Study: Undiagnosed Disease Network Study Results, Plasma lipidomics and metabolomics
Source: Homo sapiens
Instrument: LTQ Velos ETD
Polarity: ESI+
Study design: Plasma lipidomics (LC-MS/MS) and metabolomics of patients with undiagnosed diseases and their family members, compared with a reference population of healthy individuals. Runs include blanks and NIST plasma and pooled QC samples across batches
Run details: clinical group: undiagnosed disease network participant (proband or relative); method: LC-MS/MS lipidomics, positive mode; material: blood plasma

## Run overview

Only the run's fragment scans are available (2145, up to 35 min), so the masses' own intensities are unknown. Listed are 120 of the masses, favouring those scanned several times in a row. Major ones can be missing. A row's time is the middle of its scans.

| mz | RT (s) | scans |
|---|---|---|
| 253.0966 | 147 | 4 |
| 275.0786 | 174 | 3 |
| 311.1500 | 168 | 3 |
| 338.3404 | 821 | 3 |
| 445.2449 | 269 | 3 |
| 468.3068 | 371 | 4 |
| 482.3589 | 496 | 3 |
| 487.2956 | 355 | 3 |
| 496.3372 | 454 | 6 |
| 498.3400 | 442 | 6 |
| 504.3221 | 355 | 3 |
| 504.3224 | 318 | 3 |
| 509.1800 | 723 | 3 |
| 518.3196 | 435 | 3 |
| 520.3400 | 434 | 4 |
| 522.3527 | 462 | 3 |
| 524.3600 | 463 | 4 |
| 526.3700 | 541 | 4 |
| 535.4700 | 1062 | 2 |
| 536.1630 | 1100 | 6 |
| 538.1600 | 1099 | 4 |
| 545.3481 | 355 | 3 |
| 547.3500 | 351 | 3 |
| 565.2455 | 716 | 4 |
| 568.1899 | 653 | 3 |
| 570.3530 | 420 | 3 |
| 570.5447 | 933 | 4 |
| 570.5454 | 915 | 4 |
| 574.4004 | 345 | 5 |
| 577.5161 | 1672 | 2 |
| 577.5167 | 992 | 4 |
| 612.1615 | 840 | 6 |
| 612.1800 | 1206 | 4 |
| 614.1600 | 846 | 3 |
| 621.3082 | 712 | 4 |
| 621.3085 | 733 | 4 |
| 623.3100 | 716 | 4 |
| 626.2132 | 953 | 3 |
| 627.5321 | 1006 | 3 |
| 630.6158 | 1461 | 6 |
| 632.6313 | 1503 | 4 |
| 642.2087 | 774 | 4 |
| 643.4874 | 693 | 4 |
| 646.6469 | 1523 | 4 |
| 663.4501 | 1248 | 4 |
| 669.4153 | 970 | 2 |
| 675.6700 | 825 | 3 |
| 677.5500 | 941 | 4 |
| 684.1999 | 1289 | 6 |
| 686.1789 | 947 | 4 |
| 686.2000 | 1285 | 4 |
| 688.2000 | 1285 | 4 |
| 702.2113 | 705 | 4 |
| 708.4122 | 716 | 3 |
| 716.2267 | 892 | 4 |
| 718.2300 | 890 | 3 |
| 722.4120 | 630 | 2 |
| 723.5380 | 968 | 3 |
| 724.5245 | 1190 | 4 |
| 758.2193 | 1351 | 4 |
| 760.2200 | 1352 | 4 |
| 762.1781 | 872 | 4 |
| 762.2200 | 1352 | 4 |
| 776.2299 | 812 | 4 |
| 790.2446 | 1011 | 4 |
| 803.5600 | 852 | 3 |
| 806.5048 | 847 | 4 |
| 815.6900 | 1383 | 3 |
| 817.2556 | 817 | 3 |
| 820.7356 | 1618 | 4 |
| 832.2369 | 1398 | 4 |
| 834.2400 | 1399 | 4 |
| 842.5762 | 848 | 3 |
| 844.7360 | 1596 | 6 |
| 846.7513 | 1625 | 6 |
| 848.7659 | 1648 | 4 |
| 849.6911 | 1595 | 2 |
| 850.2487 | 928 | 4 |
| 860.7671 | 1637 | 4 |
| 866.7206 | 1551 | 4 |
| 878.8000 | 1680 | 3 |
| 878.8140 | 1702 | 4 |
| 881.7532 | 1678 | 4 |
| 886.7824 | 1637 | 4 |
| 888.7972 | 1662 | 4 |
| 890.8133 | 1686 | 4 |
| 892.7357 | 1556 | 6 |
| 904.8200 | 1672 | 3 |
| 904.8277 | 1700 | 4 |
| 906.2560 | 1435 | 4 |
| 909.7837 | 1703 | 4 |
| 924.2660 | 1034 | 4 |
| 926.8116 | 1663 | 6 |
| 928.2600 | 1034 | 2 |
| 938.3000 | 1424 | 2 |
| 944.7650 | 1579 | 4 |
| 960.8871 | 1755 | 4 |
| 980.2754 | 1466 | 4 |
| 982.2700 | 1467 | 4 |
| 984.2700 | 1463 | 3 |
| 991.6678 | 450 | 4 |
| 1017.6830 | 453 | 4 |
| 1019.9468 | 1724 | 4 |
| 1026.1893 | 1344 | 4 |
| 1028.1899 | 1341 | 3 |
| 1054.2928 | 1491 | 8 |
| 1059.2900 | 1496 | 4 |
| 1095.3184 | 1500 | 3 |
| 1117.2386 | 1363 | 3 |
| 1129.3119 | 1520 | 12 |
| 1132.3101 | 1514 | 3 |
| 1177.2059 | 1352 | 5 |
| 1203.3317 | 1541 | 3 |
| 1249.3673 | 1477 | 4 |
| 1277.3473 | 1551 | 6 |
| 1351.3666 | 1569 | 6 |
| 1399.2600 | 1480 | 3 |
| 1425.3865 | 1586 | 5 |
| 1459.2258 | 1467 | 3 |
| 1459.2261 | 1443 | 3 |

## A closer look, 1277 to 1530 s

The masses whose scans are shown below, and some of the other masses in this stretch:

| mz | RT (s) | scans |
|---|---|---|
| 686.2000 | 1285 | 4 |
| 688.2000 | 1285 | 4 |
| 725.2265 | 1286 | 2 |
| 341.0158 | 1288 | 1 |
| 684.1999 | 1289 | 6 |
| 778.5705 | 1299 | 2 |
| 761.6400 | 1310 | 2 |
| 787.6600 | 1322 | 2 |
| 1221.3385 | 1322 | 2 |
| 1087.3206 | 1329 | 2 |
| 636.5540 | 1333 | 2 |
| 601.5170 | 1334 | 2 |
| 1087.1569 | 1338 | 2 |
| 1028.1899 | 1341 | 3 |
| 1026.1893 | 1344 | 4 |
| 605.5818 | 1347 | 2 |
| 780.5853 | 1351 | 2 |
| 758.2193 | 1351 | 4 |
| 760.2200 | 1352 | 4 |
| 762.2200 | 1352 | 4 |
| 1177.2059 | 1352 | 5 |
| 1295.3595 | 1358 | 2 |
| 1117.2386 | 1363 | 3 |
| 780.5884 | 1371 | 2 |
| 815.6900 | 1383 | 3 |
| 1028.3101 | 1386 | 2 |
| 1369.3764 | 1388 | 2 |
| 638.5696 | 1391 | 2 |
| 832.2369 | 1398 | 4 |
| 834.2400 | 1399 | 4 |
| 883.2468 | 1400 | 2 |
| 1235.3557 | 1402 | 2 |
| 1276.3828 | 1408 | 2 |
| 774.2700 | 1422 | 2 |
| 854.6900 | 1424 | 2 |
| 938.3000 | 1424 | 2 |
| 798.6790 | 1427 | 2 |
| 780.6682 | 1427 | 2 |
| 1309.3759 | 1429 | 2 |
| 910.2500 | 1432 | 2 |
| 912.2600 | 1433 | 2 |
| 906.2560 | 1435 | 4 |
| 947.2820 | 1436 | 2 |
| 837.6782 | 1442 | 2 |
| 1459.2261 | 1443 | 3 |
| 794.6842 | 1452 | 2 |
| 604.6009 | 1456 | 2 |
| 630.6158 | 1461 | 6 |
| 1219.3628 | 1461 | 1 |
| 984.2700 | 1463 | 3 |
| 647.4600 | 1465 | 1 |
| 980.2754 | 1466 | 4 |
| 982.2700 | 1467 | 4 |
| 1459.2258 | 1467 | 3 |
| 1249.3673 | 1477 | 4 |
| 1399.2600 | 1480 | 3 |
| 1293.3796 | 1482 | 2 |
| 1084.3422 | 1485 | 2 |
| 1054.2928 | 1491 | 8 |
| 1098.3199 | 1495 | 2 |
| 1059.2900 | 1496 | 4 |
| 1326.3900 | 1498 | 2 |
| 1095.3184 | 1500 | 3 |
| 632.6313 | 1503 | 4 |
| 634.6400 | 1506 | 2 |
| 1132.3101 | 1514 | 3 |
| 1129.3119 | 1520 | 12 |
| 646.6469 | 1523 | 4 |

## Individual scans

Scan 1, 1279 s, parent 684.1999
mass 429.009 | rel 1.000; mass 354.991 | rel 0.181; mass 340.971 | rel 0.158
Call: Likely siloxane background ion. A better scan would help confirm this. Estimated probability 0.93.

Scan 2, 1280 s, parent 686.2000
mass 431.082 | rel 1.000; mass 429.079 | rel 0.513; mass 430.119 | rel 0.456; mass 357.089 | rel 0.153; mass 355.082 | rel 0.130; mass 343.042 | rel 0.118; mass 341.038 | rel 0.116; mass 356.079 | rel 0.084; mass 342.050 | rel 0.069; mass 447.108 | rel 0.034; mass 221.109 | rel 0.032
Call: Likely siloxane background ion. A better scan would help confirm this. Estimated probability 0.93.

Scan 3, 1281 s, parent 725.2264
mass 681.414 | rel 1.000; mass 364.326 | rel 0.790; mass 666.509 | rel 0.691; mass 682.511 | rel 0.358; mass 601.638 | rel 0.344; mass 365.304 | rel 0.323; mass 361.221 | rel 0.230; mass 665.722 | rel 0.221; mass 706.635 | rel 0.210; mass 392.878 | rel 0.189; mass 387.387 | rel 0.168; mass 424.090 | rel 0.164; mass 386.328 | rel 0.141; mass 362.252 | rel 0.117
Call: Best ion formula, uncertain: C33H41O18+. Much of the strong signal is not assigned to this ion.

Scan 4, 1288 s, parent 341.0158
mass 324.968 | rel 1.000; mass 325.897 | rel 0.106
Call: Likely inorganic or metal-containing ion. Estimated probability 0.65.

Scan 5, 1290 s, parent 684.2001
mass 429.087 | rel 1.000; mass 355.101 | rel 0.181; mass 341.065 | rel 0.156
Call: Likely siloxane background ion. A better scan would help confirm this. Estimated probability 0.93.

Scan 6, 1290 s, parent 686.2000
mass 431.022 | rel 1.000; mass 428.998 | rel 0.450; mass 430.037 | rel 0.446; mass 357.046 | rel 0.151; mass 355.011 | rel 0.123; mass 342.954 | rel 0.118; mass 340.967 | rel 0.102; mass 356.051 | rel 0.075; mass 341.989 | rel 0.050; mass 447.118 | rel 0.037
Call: Likely siloxane background ion. A better scan would help confirm this. Estimated probability 0.93.

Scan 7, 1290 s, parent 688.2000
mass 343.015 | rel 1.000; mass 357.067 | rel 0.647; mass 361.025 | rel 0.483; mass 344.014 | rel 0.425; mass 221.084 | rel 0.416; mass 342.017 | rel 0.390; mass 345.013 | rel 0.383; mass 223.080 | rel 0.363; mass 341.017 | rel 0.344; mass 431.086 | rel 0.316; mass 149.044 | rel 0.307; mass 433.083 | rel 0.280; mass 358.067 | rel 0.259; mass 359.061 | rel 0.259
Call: Ranked ion formulas (unconfirmed): C36H34NO13+ 0.31. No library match.

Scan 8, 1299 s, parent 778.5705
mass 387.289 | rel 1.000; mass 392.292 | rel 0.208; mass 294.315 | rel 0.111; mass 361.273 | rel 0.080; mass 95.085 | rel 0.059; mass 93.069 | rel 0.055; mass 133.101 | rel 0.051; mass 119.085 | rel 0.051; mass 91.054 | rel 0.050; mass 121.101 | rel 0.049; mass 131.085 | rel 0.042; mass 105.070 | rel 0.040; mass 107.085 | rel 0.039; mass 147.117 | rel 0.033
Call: Composition C45H81NO7P+; not identified further. Estimated probability 1.00. Likely class: Glycerophospholipids.
Annotated peaks: 392.292 C20H43NO4P+; 387.289 C25H39O3+; 361.273 C23H37O3+; 294.315 C20H40N+; 133.101 C10H13+; 131.085 C10H11+; 121.101 C9H13+; 119.085 C9H11+; 105.070 C8H9+; 95.085 C7H11+; 93.069 C7H9+; 91.054 C7H7+

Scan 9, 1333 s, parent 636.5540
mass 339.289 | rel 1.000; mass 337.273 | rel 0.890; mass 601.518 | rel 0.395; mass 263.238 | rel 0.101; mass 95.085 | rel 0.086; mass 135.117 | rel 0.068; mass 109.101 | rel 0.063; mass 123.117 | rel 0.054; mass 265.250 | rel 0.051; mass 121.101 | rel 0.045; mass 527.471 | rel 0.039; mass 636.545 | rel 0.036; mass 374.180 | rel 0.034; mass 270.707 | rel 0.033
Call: [M+NH4]+ of DG 18:1_18:2, C39H70O5 (rule-based lipid annotation).
Annotated peaks: 601.518 C39H69O4+ (H2O + NH3 lost); 339.289 C21H39O3+; 337.273 C21H37O3+; 263.238 C18H31O+; 135.117 C10H15+; 123.117 C9H15+; 121.101 C9H13+; 109.101 C8H13+; 95.085 C7H11+

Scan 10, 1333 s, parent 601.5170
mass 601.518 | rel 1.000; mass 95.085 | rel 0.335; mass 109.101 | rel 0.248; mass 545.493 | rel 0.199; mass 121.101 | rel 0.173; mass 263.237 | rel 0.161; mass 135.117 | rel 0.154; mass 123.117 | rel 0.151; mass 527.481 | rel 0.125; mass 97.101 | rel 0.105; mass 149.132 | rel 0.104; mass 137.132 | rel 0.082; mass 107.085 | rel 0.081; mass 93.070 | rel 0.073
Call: Appears at about the same time as scan 9, and together they fit one molecule, C39H70O5, as [M+NH4]+ there and [M+H-H2O]+ here. The ion is then C39H69O4+.
Annotated peaks: 601.518 C39H69O4+ precursor; 545.493 C36H65O3+ (C3H4O lost); 527.481 C36H63O2+ (C3H6O2 lost); 263.237 C18H31O+; 149.132 C11H17+; 137.132 C10H17+; 135.117 C10H15+; 123.117 C9H15+; 121.101 C9H13+; 109.101 C8H13+; 107.085 C8H11+; 97.101 C7H13+; 95.085 C7H11+; 93.070 C7H9+

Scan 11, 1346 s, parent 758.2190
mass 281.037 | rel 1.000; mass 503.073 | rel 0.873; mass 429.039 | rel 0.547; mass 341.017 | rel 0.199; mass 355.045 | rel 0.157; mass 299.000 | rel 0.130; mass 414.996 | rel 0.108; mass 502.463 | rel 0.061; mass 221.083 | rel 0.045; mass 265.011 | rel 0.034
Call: Likely siloxane background ion. A better scan would help confirm this. Estimated probability 0.93.

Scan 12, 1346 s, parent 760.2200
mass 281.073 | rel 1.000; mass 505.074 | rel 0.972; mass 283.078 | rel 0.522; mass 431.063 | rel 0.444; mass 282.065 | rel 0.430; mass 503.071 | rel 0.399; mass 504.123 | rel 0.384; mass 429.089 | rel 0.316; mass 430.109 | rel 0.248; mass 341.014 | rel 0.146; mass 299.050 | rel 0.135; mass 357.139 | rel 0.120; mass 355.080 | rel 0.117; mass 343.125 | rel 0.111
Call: Likely siloxane background ion. A better scan would help confirm this. Estimated probability 0.93.

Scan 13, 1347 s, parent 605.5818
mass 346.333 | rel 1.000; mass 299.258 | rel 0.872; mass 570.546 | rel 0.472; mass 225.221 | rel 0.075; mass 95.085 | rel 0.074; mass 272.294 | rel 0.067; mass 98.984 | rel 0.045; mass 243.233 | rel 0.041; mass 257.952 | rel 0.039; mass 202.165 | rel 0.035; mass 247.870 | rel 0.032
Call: Losses from the precursor: H2O + NH3 to 570.546. Low-mass fragments fit 95.085 C7H11+. Formula: undetermined. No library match.

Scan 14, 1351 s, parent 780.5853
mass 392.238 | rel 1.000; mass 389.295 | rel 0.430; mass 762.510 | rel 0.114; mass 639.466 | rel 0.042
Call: Best ion formula, uncertain: C45H83NO7P+.

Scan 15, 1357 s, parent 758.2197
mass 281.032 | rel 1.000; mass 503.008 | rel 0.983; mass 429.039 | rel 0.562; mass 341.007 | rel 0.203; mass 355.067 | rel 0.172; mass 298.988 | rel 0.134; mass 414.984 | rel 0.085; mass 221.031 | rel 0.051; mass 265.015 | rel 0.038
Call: Likely siloxane background ion. A better scan would help confirm this. Estimated probability 0.93.

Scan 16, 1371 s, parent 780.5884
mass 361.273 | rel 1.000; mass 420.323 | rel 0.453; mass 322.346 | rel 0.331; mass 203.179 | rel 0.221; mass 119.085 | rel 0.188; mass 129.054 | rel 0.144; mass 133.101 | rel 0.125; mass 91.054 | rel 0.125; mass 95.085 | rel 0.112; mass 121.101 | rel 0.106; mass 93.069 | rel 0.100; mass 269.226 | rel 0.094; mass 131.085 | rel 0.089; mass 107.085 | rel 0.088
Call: Composition C45H83NO7P+; not identified further. Estimated probability 1.00.
Annotated peaks: 361.273 C23H37O3+; 322.346 C22H44N+; 269.226 C20H29+; 203.179 C15H23+; 133.101 C10H13+; 131.085 C10H11+; 129.054 C6H9O3+; 121.101 C9H13+; 119.085 C9H11+; 107.085 C8H11+; 95.085 C7H11+; 93.069 C7H9+; 91.054 C7H7+

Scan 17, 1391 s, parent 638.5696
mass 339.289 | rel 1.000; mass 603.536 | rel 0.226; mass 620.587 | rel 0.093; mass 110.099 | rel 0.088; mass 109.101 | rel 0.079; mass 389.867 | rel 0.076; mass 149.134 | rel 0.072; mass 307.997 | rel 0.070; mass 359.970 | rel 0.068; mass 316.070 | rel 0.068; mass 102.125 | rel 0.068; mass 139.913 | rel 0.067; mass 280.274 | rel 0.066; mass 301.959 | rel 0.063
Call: [M+NH4]+ of DG 18:1_18:1, C39H72O5 (rule-based lipid annotation).
Annotated peaks: 603.536 C39H71O4+ (H2O + NH3 lost); 339.289 C21H39O3+; 109.101 C8H13+

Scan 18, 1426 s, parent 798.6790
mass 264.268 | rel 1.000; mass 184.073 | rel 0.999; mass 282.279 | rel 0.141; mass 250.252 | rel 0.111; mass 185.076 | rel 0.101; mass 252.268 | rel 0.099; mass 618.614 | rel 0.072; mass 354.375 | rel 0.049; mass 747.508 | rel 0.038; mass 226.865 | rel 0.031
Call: The fragments point to hexosylceramide: HexCer 18:1;O2/23:0, C47H91NO8, [M+H]+.
Annotated peaks: 618.614 C41H80NO2+; 282.279 C18H36NO+; 264.268 C18H34N+; 252.268 C17H34N+; 250.252 C17H32N+

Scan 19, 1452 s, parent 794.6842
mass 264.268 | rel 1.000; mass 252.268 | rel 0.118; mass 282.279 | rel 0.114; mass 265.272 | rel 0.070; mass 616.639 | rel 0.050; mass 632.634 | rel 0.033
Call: Likely formula C48H93NO8 ([M+H-H2O]+, ion C48H92NO7+). Estimated probability 0.99. Likely class: Sphingolipids.
Annotated peaks: 616.639 C42H82NO+; 282.279 C18H36NO+; 264.268 C18H34N+; 252.268 C17H34N+

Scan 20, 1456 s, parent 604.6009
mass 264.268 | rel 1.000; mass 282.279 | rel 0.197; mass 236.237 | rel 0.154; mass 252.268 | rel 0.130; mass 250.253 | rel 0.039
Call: Lipid: Cer 18:1;O2/22:0 (C40H79NO3, [M+H-H2O]+).
Annotated peaks: 282.279 C18H36NO+; 264.268 C18H34N+; 252.268 C17H34N+; 236.237 C16H30N+

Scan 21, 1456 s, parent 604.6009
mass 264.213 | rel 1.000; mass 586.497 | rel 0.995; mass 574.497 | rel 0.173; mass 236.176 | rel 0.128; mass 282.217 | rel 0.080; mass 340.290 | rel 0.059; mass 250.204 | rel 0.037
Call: Composition C40H78NO2+; not identified further. A better scan would help confirm this. Much of the strong signal is not assigned to this ion.

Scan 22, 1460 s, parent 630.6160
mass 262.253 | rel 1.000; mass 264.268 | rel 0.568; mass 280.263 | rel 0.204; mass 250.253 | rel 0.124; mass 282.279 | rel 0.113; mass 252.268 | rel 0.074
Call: Fragments are those of a ceramide. Mass fits Cer 42:2;O2, C42H81NO3, as [M+H-H2O]+.
Annotated peaks: 282.279 C18H36NO+; 280.263 C18H34NO+; 264.268 C18H34N+; 262.253 C18H32N+; 252.268 C17H34N+; 250.253 C17H32N+

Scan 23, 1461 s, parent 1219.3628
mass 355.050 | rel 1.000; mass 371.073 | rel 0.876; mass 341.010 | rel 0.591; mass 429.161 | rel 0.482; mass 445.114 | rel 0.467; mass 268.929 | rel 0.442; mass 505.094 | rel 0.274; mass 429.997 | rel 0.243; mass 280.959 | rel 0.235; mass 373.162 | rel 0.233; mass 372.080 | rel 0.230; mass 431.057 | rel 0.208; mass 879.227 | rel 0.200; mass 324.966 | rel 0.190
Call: Best ion formula, uncertain: C54H68NaO30+. Estimated probability 0.54.
Annotated peaks: 431.057 C18H16NaO11+; 372.080 C17H17NaO8+•; 341.010 C11H10NaO11+

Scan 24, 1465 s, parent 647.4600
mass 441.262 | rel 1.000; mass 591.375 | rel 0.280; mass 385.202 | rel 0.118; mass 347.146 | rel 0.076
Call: Best ion formula, uncertain: C42H64O3P+. A better scan would help confirm this.

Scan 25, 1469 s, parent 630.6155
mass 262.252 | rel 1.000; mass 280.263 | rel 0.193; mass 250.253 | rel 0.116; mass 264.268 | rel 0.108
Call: Composition C42H80NO2+; not identified further. Estimated probability 1.00. Likely class: Fatty Acyls.
Annotated peaks: 280.263 C18H34NO+; 264.268 C18H34N+; 262.252 C18H32N+; 250.253 C17H32N+

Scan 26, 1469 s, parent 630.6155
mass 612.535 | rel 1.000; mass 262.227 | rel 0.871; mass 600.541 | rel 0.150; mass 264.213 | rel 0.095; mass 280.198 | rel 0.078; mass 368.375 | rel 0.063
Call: Best ion formula, uncertain: C42H80NO2+. A better scan would help confirm this. Much of the strong signal is not assigned to this ion.

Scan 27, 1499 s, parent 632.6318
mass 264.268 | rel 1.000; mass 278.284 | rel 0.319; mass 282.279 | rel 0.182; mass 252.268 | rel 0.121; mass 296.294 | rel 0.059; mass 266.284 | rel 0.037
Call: ceramide; Cer 42:1;O2; C42H83NO3; [M+H-H2O]+. Only the total of carbons and double bonds is known.
Annotated peaks: 296.294 C19H38NO+; 282.279 C18H36NO+; 278.284 C19H36N+; 264.268 C18H34N+; 252.268 C17H34N+

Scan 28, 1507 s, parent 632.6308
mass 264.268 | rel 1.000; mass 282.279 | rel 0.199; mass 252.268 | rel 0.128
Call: Composition C42H82NO2+; not identified further. Estimated probability 1.00. Likely class: Sphingolipids.
Annotated peaks: 282.279 C18H36NO+; 264.268 C18H34N+; 252.268 C17H34N+

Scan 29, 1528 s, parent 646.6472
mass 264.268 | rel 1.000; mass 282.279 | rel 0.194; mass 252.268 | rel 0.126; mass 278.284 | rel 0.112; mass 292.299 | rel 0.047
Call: Fragments are those of a ceramide. Mass fits Cer 18:1;O2/25:0, C43H85NO3, as [M+H-H2O]+.
Annotated peaks: 292.299 C20H38N+; 282.279 C18H36NO+; 278.284 C19H36N+; 264.268 C18H34N+; 252.268 C17H34N+

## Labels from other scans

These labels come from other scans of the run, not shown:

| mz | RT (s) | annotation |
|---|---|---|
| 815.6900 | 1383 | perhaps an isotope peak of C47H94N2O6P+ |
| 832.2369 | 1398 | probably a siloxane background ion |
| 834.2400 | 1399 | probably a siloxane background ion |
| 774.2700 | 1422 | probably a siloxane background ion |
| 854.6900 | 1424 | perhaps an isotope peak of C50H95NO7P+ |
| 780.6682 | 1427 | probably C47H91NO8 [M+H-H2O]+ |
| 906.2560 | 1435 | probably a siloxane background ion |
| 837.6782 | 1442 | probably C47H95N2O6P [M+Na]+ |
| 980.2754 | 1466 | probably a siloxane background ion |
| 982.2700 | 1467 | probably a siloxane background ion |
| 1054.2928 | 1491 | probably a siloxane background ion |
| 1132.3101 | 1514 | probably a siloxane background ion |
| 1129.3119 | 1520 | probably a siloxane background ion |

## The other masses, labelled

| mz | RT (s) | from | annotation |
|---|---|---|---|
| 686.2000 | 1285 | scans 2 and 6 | probably a siloxane background ion |
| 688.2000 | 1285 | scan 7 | no label |
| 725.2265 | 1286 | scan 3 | tentatively C33H41O18+ (the spectrum may be mixed) |
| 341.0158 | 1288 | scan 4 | probably an inorganic or metal-containing ion |
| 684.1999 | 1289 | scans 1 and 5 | probably a siloxane background ion |
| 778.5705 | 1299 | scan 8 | C45H81NO7P+ |
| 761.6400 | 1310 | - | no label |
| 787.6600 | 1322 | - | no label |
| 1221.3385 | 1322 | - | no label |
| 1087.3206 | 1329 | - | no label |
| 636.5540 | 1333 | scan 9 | DG 18:1_18:2, C39H70O5 [M+NH4]+ |
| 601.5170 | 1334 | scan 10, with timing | probably [M+H-H2O]+ of the molecule that gives 636.5540 (DG 18:1_18:2) |
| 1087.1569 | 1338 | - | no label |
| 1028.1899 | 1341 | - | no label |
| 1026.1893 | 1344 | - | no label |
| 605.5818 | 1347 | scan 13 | no label |
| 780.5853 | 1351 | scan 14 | tentatively C45H83NO7P+ |
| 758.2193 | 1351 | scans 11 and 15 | probably a siloxane background ion |
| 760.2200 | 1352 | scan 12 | probably a siloxane background ion |
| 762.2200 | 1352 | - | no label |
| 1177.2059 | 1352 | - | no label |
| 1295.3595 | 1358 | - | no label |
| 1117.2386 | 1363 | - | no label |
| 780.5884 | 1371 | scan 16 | C45H83NO7P+ |
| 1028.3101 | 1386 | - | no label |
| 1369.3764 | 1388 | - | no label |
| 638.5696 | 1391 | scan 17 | DG 18:1_18:1, C39H72O5 [M+NH4]+ |
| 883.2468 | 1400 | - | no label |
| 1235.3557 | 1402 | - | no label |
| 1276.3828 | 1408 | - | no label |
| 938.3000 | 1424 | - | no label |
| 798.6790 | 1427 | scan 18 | HexCer 18:1;O2/23:0, C47H91NO8 [M+H]+ |
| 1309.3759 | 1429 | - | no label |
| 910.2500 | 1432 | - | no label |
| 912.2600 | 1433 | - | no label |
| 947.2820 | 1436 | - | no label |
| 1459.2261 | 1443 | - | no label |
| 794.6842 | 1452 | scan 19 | probably C48H93NO8 [M+H-H2O]+ |
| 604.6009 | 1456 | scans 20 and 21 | Cer 18:1;O2/22:0, C40H79NO3 [M+H-H2O]+ |
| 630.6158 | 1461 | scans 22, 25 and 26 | Cer 42:2;O2, C42H81NO3 [M+H-H2O]+ |
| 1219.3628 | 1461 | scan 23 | tentatively C54H68NaO30+ |
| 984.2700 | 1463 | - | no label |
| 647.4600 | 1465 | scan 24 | tentatively C42H64O3P+ |
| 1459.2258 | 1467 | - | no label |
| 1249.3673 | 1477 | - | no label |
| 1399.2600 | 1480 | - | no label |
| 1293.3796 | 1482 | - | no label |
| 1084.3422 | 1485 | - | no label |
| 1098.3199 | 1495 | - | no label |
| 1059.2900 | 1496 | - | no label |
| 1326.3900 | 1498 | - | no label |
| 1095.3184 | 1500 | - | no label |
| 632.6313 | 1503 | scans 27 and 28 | Cer 42:1;O2, C42H83NO3 [M+H-H2O]+ |
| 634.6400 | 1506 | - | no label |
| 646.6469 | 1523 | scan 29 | Cer 18:1;O2/25:0, C43H85NO3 [M+H-H2O]+ |

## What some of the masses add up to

- At 1333 s, 2 masses probably come from one molecule, DG 18:1_18:2 (C39H70O5): 636.5540 [M+NH4]+ and 601.5170 [M+H-H2O]+.